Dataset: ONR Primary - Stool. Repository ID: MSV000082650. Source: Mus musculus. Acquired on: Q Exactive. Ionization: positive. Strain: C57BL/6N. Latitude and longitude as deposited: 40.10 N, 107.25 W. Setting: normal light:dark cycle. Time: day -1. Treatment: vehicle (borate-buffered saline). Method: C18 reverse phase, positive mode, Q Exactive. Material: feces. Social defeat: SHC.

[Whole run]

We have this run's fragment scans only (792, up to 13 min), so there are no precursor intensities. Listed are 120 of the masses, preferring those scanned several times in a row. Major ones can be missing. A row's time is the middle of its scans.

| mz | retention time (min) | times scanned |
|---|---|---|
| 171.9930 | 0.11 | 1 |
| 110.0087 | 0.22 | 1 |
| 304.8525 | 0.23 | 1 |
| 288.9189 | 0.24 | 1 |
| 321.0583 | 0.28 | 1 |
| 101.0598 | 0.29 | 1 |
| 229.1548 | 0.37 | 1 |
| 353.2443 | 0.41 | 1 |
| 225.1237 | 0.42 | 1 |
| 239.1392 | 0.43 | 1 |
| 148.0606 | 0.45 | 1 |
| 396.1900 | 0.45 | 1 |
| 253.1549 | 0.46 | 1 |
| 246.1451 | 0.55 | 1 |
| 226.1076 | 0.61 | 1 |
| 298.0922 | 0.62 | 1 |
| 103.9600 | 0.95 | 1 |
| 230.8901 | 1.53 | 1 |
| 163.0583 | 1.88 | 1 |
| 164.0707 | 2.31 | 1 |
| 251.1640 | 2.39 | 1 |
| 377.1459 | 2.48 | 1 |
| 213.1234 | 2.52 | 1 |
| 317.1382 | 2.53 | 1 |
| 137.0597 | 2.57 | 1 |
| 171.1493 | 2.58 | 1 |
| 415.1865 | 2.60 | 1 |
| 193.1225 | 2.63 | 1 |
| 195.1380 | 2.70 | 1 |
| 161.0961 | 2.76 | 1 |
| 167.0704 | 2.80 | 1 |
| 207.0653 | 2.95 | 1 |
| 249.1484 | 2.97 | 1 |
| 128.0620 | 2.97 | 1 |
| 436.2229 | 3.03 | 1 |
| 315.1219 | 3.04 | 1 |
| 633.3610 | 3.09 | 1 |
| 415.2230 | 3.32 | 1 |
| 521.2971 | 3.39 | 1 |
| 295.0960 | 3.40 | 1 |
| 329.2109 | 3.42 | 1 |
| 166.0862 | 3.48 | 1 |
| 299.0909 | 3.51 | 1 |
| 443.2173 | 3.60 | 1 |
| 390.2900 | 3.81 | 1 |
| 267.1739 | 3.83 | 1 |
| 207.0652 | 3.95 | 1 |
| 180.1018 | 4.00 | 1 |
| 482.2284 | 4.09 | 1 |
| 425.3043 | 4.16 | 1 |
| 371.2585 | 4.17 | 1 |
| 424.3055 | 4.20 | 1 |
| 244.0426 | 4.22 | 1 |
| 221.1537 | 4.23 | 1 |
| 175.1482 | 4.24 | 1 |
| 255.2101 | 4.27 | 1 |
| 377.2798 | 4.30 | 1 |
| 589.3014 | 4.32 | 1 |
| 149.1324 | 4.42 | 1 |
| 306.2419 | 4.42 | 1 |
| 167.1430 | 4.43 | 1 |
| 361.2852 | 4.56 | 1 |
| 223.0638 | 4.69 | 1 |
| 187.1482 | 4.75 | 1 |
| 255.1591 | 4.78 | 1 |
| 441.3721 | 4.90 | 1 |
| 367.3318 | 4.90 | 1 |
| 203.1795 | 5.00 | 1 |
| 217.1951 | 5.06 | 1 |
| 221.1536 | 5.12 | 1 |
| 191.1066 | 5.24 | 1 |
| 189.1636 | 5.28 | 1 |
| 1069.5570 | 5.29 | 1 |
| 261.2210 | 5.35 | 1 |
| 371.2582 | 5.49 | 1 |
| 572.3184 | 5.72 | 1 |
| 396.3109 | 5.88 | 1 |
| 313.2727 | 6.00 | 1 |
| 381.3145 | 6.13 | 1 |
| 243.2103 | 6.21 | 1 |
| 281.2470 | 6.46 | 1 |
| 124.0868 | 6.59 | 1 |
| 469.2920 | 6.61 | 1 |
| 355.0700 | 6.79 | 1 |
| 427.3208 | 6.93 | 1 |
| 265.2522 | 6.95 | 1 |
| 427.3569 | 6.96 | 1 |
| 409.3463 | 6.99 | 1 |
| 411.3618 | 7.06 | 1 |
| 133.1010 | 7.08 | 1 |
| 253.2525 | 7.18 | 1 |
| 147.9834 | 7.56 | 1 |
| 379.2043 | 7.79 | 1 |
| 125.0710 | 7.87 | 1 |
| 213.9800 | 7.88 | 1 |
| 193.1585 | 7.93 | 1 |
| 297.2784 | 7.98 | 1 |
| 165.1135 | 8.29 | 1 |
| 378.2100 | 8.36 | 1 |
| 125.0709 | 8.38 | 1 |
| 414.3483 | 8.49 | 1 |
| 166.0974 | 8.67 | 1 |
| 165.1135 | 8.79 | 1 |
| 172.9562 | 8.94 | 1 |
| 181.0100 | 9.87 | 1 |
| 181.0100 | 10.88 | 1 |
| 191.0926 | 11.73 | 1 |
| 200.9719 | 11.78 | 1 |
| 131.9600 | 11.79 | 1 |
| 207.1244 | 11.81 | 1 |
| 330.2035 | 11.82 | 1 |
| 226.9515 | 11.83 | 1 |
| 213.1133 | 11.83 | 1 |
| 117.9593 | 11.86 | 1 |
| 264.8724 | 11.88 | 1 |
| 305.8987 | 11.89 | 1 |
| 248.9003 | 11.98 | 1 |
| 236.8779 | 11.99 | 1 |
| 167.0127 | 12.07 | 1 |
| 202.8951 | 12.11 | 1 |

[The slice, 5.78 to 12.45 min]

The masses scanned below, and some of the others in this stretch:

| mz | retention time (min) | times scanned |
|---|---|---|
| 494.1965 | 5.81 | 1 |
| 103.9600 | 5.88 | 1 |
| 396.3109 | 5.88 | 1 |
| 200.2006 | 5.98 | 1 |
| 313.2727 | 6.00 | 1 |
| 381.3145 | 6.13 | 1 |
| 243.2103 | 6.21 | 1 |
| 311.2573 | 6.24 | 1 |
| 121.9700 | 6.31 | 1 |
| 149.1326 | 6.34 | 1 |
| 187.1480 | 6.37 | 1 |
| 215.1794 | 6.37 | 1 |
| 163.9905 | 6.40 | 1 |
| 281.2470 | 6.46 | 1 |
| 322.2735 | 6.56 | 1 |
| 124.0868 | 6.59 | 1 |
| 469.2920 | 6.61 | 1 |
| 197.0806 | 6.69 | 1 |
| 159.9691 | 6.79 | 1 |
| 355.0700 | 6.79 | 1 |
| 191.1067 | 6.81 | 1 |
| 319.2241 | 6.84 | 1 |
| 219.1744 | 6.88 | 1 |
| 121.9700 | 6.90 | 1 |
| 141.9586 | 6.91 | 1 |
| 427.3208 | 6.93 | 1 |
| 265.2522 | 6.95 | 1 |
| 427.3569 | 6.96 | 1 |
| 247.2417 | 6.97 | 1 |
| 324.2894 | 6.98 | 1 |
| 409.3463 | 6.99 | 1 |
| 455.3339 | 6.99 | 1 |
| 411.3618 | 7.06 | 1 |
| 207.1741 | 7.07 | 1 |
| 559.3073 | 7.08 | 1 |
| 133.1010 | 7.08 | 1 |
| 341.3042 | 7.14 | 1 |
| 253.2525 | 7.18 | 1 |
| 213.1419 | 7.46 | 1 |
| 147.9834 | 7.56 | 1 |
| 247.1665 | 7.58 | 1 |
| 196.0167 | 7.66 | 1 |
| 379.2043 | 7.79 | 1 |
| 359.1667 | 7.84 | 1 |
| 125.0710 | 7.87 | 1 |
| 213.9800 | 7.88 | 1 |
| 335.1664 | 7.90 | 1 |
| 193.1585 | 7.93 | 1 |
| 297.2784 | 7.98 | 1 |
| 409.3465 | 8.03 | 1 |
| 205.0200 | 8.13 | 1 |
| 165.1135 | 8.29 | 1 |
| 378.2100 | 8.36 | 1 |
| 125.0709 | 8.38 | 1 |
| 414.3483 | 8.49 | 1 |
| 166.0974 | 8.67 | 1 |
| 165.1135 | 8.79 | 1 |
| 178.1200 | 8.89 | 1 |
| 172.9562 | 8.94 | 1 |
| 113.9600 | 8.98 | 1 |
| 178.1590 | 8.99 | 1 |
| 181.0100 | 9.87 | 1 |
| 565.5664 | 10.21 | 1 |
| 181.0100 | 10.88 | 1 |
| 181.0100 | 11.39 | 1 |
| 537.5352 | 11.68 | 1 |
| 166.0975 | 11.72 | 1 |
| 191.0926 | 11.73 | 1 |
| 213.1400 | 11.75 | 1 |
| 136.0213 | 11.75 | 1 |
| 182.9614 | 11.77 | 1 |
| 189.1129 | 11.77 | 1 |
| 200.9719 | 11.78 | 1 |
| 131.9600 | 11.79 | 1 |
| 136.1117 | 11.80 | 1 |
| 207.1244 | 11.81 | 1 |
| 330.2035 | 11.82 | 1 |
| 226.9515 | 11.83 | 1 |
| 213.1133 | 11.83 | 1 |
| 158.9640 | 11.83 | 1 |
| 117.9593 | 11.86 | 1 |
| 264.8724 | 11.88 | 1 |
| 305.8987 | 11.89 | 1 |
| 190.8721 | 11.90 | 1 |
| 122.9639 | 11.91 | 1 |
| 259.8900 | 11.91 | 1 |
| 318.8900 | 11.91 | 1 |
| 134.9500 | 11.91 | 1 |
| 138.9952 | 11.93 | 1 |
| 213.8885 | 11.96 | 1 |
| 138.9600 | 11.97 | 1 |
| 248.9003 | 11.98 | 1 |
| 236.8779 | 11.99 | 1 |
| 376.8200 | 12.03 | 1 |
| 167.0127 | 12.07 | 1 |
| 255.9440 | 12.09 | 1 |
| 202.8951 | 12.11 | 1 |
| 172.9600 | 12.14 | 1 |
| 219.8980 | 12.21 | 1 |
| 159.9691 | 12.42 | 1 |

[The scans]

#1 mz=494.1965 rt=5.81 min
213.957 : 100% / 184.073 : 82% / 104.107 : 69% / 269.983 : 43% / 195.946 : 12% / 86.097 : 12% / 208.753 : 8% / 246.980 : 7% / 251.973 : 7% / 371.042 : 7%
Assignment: By mass alone: 104.107 C5H14NO+, 86.097 C5H12N+. Possible markers: 104.107 (choline). No confident formula. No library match.

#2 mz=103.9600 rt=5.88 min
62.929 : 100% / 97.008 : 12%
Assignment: Reads as inorganic or metal-containing ion. Confidence 0.80.

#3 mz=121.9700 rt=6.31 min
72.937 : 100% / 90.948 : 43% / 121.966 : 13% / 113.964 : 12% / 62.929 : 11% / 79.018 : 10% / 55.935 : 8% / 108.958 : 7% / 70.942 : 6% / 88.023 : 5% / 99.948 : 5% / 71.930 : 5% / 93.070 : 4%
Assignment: Reads as inorganic or metal-containing ion. Confidence 0.80.

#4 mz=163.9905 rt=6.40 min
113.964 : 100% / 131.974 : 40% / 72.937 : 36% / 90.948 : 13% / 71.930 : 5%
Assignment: Reads as inorganic or metal-containing ion. Confidence 0.80.

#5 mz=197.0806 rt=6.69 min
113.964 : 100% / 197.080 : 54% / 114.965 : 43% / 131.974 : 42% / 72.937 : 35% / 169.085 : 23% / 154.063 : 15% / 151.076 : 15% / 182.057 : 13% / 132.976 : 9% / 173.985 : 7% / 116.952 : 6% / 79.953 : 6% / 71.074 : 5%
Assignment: C10H13O4+; most likely C10H12O4 as [M+H]+. No structure assigned. Much of the strong signal is not assigned to this ion.

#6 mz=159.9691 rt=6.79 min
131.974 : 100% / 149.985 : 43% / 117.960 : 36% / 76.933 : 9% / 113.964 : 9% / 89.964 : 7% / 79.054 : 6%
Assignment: Reads as inorganic or metal-containing ion. Confidence 0.80.

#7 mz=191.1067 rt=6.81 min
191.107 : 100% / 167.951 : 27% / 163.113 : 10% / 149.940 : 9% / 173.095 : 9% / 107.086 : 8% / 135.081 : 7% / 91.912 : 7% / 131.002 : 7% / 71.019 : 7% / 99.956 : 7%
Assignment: Best ion formula, uncertain: C12H15O2+.

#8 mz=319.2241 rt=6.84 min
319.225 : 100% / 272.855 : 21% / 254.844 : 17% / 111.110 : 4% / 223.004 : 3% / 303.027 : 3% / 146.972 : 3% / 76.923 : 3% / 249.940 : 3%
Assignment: The ion is C18H32NaO3+. This ion alone may not settle the call.

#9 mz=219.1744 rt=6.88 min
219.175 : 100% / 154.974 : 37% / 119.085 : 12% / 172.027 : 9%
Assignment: Best ion formula, uncertain: C15H23O+.

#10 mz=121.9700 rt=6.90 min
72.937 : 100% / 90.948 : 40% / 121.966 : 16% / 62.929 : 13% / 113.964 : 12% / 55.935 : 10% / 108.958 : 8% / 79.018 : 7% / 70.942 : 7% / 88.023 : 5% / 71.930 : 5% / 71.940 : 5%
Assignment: Reads as inorganic or metal-containing ion. Confidence 0.80.

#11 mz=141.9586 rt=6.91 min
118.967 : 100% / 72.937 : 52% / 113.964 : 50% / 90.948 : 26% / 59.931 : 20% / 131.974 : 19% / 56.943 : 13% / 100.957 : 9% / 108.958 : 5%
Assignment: Reads as inorganic or metal-containing ion. Confidence 0.80.

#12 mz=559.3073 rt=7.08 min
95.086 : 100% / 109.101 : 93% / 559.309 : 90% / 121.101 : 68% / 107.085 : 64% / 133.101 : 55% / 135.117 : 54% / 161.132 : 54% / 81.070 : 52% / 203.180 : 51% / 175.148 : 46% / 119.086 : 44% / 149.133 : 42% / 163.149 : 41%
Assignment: By mass alone: 163.149 C12H19+, 161.132 C12H17+, 149.133 C11H17+, 135.117 C10H15+, 133.101 C10H13+, 121.101 C9H13+, 119.086 C9H11+, 109.101 C8H13+, 107.085 C8H11+, 95.086 C7H11+, 81.070 C6H9+. Candidate ion formulas, none certain: C23H47N2O13+, score 0.27. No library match.

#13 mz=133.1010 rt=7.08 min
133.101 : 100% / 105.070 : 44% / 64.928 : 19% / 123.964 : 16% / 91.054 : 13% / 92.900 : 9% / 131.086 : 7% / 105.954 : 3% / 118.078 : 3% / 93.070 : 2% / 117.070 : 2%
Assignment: C10H13+; most likely C10H14O as [M+H-H2O]+. No structure assigned. This scan alone may not settle the call. Confidence 0.86.
Peaks:
  m/z 91.054 C7H7+ loss of C3H6
  m/z 93.070 C7H9+ loss of C3H4
  m/z 105.070 C8H9+ loss of C2H4
  m/z 117.070 C9H9+ loss of CH4
  m/z 133.101 C10H13+ precursor

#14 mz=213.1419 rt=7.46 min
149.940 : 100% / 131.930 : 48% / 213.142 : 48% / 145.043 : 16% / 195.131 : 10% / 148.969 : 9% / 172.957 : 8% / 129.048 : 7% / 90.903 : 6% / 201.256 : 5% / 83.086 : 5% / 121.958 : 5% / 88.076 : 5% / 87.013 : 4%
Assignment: Losses from the precursor: H2O to 195.131. By mass alone: 83.086 C6H11+. No confident formula. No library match.

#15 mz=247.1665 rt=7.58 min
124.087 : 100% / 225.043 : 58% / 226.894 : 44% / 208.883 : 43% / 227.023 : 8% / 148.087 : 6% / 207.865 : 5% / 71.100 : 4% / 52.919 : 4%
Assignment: Best ion formula, uncertain: C12H19N6+. This ion alone may not settle the call. Much of the strong signal is not assigned to this ion.

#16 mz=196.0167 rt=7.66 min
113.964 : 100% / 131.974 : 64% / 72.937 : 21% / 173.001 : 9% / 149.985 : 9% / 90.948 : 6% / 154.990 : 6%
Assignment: Reads as inorganic or metal-containing ion. Confidence 0.80.

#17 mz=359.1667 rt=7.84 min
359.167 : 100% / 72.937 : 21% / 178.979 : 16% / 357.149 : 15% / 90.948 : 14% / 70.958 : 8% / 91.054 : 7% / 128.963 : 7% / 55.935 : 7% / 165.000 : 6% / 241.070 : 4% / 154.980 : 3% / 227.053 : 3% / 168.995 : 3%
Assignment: Likely iron adduct ion: FeC17H34NOCl+. Confidence 0.75.

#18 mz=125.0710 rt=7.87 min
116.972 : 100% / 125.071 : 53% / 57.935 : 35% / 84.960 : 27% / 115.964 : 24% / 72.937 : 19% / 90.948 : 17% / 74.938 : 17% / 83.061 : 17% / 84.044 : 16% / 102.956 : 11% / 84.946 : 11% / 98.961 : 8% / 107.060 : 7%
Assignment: Best ion formula, uncertain: C6H9N2O+.

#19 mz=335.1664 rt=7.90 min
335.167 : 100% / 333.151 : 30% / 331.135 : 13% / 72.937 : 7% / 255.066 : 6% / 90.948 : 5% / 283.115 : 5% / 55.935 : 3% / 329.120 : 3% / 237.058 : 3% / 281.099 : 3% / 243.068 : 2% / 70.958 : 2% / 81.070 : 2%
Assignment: Likely iron adduct ion: FeC18H31O2+. Confidence 0.76.

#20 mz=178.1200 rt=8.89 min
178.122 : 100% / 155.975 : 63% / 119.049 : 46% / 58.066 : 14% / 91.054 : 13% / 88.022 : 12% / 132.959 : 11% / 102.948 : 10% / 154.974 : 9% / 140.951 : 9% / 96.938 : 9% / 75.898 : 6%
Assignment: C11H16NO+; most likely C11H15NO as [M+H]+. No structure assigned.

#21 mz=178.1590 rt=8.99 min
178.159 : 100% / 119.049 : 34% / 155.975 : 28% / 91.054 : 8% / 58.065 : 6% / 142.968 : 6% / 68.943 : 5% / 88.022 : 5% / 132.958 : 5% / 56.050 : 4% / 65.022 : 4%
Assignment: Best ion formula, uncertain: C12H20N+. This ion alone may not settle the call.

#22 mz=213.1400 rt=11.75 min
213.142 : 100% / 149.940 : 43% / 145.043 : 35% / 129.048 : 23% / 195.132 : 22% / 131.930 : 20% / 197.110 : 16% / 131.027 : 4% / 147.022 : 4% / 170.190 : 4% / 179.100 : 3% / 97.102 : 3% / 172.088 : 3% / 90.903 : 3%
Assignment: By mass alone: 97.102 C7H13+. No confident formula. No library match.

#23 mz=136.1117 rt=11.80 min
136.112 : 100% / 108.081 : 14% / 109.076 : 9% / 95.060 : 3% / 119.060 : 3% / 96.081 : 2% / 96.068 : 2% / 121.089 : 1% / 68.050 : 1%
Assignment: The ion is C9H14N+.

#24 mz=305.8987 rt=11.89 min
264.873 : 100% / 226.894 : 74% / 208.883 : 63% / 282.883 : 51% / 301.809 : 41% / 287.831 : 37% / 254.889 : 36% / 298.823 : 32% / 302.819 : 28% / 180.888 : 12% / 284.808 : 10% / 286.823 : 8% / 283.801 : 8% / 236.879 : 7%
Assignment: Reads as inorganic or metal-containing ion. Confidence 0.80.

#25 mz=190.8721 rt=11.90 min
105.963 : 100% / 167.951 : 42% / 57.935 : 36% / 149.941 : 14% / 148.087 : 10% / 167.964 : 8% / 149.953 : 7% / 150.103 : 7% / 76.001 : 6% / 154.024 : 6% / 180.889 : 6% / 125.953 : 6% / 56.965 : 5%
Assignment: Reads as inorganic or metal-containing ion. Confidence 0.65.

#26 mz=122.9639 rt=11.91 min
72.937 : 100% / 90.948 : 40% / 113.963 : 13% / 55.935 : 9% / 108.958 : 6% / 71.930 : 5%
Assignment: Reads as inorganic or metal-containing ion. Confidence 0.80.

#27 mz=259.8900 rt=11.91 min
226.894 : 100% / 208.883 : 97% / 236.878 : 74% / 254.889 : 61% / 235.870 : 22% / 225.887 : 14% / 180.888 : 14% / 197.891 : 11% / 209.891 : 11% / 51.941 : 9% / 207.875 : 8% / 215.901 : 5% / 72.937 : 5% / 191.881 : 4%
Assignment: Reads as inorganic or metal-containing ion. Confidence 0.80.

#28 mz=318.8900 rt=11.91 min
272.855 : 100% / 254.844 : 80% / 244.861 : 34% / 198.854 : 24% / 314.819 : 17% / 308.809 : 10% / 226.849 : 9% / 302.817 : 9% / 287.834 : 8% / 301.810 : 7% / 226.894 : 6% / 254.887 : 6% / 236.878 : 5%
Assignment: Reads as inorganic or metal-containing ion. Confidence 0.80.

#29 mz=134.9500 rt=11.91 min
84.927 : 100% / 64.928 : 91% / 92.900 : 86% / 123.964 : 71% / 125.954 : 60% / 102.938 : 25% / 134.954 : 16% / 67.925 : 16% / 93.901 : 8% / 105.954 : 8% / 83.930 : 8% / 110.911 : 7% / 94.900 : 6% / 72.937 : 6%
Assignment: Reads as inorganic or metal-containing ion. Confidence 0.80.

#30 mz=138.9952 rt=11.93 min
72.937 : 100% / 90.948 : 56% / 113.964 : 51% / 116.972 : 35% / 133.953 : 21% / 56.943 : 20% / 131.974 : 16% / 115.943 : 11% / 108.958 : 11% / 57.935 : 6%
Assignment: Reads as inorganic or metal-containing ion. Confidence 0.80.

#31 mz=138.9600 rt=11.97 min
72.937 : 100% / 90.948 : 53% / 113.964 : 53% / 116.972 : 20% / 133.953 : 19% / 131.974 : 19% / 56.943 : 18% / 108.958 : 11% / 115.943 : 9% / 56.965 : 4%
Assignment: Reads as inorganic or metal-containing ion. Confidence 0.80.

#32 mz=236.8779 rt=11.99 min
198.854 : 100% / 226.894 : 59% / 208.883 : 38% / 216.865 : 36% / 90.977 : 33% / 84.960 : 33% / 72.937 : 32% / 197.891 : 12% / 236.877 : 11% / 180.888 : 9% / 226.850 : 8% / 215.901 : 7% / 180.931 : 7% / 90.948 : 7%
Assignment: Reads as inorganic or metal-containing ion. Confidence 0.80.

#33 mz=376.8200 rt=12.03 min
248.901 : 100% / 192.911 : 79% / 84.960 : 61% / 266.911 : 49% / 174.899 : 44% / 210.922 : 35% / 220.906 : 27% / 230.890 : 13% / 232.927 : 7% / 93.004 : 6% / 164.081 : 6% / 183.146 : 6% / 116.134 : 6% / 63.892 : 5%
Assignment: Reads as inorganic or metal-containing ion. Confidence 0.80.

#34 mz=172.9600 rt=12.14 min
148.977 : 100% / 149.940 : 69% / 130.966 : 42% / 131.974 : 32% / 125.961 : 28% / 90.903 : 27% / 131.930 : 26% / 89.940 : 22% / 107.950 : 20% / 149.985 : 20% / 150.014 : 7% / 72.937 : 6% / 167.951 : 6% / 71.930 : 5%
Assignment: Reads as inorganic or metal-containing ion. Confidence 0.80.

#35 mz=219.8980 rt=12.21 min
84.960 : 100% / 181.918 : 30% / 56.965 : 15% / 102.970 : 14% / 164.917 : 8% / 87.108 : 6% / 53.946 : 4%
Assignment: Reads as inorganic or metal-containing ion. Confidence 0.80.

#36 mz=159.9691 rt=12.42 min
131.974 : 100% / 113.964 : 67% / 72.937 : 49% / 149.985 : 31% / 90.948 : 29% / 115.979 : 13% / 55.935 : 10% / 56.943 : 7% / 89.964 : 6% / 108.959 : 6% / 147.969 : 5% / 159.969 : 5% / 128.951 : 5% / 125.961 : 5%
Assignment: Reads as inorganic or metal-containing ion. Confidence 0.80.

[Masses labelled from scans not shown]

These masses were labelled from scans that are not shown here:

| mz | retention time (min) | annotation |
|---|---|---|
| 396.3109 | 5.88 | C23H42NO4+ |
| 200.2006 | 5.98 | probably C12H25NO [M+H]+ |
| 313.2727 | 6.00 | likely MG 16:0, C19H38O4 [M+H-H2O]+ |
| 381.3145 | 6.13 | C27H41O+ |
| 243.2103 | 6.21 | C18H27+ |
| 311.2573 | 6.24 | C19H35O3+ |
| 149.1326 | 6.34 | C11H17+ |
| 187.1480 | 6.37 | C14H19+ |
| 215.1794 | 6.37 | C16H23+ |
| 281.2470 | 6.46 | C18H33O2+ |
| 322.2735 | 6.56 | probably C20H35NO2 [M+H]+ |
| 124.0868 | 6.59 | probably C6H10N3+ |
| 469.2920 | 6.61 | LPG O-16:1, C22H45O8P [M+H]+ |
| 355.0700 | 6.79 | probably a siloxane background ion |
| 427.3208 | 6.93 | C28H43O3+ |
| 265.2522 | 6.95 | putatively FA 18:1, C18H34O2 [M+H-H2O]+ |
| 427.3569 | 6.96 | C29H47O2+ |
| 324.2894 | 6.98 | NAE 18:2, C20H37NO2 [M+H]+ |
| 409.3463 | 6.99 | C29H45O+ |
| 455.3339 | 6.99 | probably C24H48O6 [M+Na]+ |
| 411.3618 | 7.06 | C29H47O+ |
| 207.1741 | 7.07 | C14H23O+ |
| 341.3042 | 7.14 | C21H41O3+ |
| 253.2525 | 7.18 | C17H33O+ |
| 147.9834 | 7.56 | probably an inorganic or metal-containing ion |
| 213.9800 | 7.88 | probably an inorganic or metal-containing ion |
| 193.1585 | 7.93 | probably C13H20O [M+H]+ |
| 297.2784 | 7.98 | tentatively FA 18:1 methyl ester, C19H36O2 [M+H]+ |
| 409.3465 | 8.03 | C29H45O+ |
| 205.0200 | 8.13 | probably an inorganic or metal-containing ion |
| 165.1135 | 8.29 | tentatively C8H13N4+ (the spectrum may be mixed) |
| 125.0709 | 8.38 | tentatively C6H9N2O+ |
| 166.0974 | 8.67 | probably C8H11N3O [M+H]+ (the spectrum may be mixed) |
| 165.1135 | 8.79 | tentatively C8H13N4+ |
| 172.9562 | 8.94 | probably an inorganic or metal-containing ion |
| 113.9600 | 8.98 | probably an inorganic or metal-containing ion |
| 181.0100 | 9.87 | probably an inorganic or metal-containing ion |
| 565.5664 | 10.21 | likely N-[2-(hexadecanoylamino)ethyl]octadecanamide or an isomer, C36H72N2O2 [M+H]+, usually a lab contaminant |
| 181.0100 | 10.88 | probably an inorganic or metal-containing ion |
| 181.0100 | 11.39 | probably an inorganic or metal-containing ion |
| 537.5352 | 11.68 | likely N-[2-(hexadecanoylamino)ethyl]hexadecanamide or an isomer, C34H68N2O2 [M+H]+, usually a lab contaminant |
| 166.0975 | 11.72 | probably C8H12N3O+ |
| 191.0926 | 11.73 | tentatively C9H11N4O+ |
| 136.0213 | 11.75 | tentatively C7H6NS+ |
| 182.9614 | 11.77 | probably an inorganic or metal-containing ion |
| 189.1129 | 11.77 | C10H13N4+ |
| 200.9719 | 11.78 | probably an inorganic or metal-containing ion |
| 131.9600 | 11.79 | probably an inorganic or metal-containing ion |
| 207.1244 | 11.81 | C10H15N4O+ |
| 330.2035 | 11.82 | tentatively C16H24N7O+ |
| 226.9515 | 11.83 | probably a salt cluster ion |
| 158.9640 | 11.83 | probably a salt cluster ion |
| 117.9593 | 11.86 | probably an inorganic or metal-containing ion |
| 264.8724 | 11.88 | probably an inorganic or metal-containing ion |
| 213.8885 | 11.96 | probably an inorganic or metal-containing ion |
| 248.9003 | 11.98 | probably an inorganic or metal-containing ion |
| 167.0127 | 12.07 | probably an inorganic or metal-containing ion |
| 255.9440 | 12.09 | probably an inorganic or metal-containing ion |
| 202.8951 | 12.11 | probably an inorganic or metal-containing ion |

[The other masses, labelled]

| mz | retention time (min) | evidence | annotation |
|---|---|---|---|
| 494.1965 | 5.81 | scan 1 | unlabelled |
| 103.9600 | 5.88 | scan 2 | probably an inorganic or metal-containing ion |
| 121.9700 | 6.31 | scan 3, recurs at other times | probably an inorganic or metal-containing ion (perhaps background, or a peak's tail) |
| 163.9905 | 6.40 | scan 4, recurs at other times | probably an inorganic or metal-containing ion (perhaps background, or a peak's tail) |
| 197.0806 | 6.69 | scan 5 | probably C10H12O4 [M+H]+ (the spectrum may be mixed) |
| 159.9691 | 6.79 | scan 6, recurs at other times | probably an inorganic or metal-containing ion (perhaps background, or a peak's tail) |
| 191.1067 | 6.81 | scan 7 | tentatively C12H15O2+ |
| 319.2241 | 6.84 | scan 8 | probably C18H32NaO3+ |
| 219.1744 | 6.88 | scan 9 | tentatively C15H23O+ |
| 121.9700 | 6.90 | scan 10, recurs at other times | probably an inorganic or metal-containing ion (perhaps background, or a peak's tail) |
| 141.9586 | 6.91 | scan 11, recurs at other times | probably an inorganic or metal-containing ion (perhaps background, or a peak's tail) |
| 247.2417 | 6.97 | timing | probably [M+H-2H2O]+ of the molecule that gives 265.2522 (putatively FA 18:1) |
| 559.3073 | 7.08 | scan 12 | unlabelled |
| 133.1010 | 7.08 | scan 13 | probably C10H14O [M+H-H2O]+ |
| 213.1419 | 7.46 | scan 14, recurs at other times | unlabelled (perhaps background, or a peak's tail) |
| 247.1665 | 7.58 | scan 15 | tentatively C12H19N6+ (the spectrum may be mixed) |
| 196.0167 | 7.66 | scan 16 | probably an inorganic or metal-containing ion |
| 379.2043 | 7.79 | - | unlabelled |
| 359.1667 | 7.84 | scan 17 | probably an iron adduct ion |
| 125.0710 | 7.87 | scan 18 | tentatively C6H9N2O+ |
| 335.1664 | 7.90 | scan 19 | probably an iron adduct ion |
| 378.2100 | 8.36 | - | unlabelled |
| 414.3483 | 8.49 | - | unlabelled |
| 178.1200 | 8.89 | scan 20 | probably C11H15NO [M+H]+ |
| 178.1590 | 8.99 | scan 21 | tentatively C12H20N+ |
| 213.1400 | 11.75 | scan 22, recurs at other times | unlabelled (perhaps background, or a peak's tail) |
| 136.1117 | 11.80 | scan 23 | probably C9H14N+ |
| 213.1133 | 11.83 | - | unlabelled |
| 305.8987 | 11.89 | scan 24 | probably an inorganic or metal-containing ion |
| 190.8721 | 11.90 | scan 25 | probably an inorganic or metal-containing ion |
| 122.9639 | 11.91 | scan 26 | probably an inorganic or metal-containing ion |
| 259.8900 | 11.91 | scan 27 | probably an inorganic or metal-containing ion |
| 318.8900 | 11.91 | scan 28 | probably an inorganic or metal-containing ion |
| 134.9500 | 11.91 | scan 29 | probably an inorganic or metal-containing ion |
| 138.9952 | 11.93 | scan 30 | probably an inorganic or metal-containing ion |
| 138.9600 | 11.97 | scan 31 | probably an inorganic or metal-containing ion |
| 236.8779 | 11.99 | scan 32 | probably an inorganic or metal-containing ion |
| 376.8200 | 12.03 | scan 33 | probably an inorganic or metal-containing ion |
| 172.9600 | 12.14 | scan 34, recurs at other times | probably an inorganic or metal-containing ion (perhaps background, or a peak's tail) |
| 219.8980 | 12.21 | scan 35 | probably an inorganic or metal-containing ion |
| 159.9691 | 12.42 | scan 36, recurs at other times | probably an inorganic or metal-containing ion (perhaps background, or a peak's tail) |

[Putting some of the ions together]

- At 6.95 min, 2 masses probably come from one molecule, putatively FA 18:1 (C18H34O2): 265.2522 [M+H-H2O]+ and 247.2417 [M+H-2H2O]+.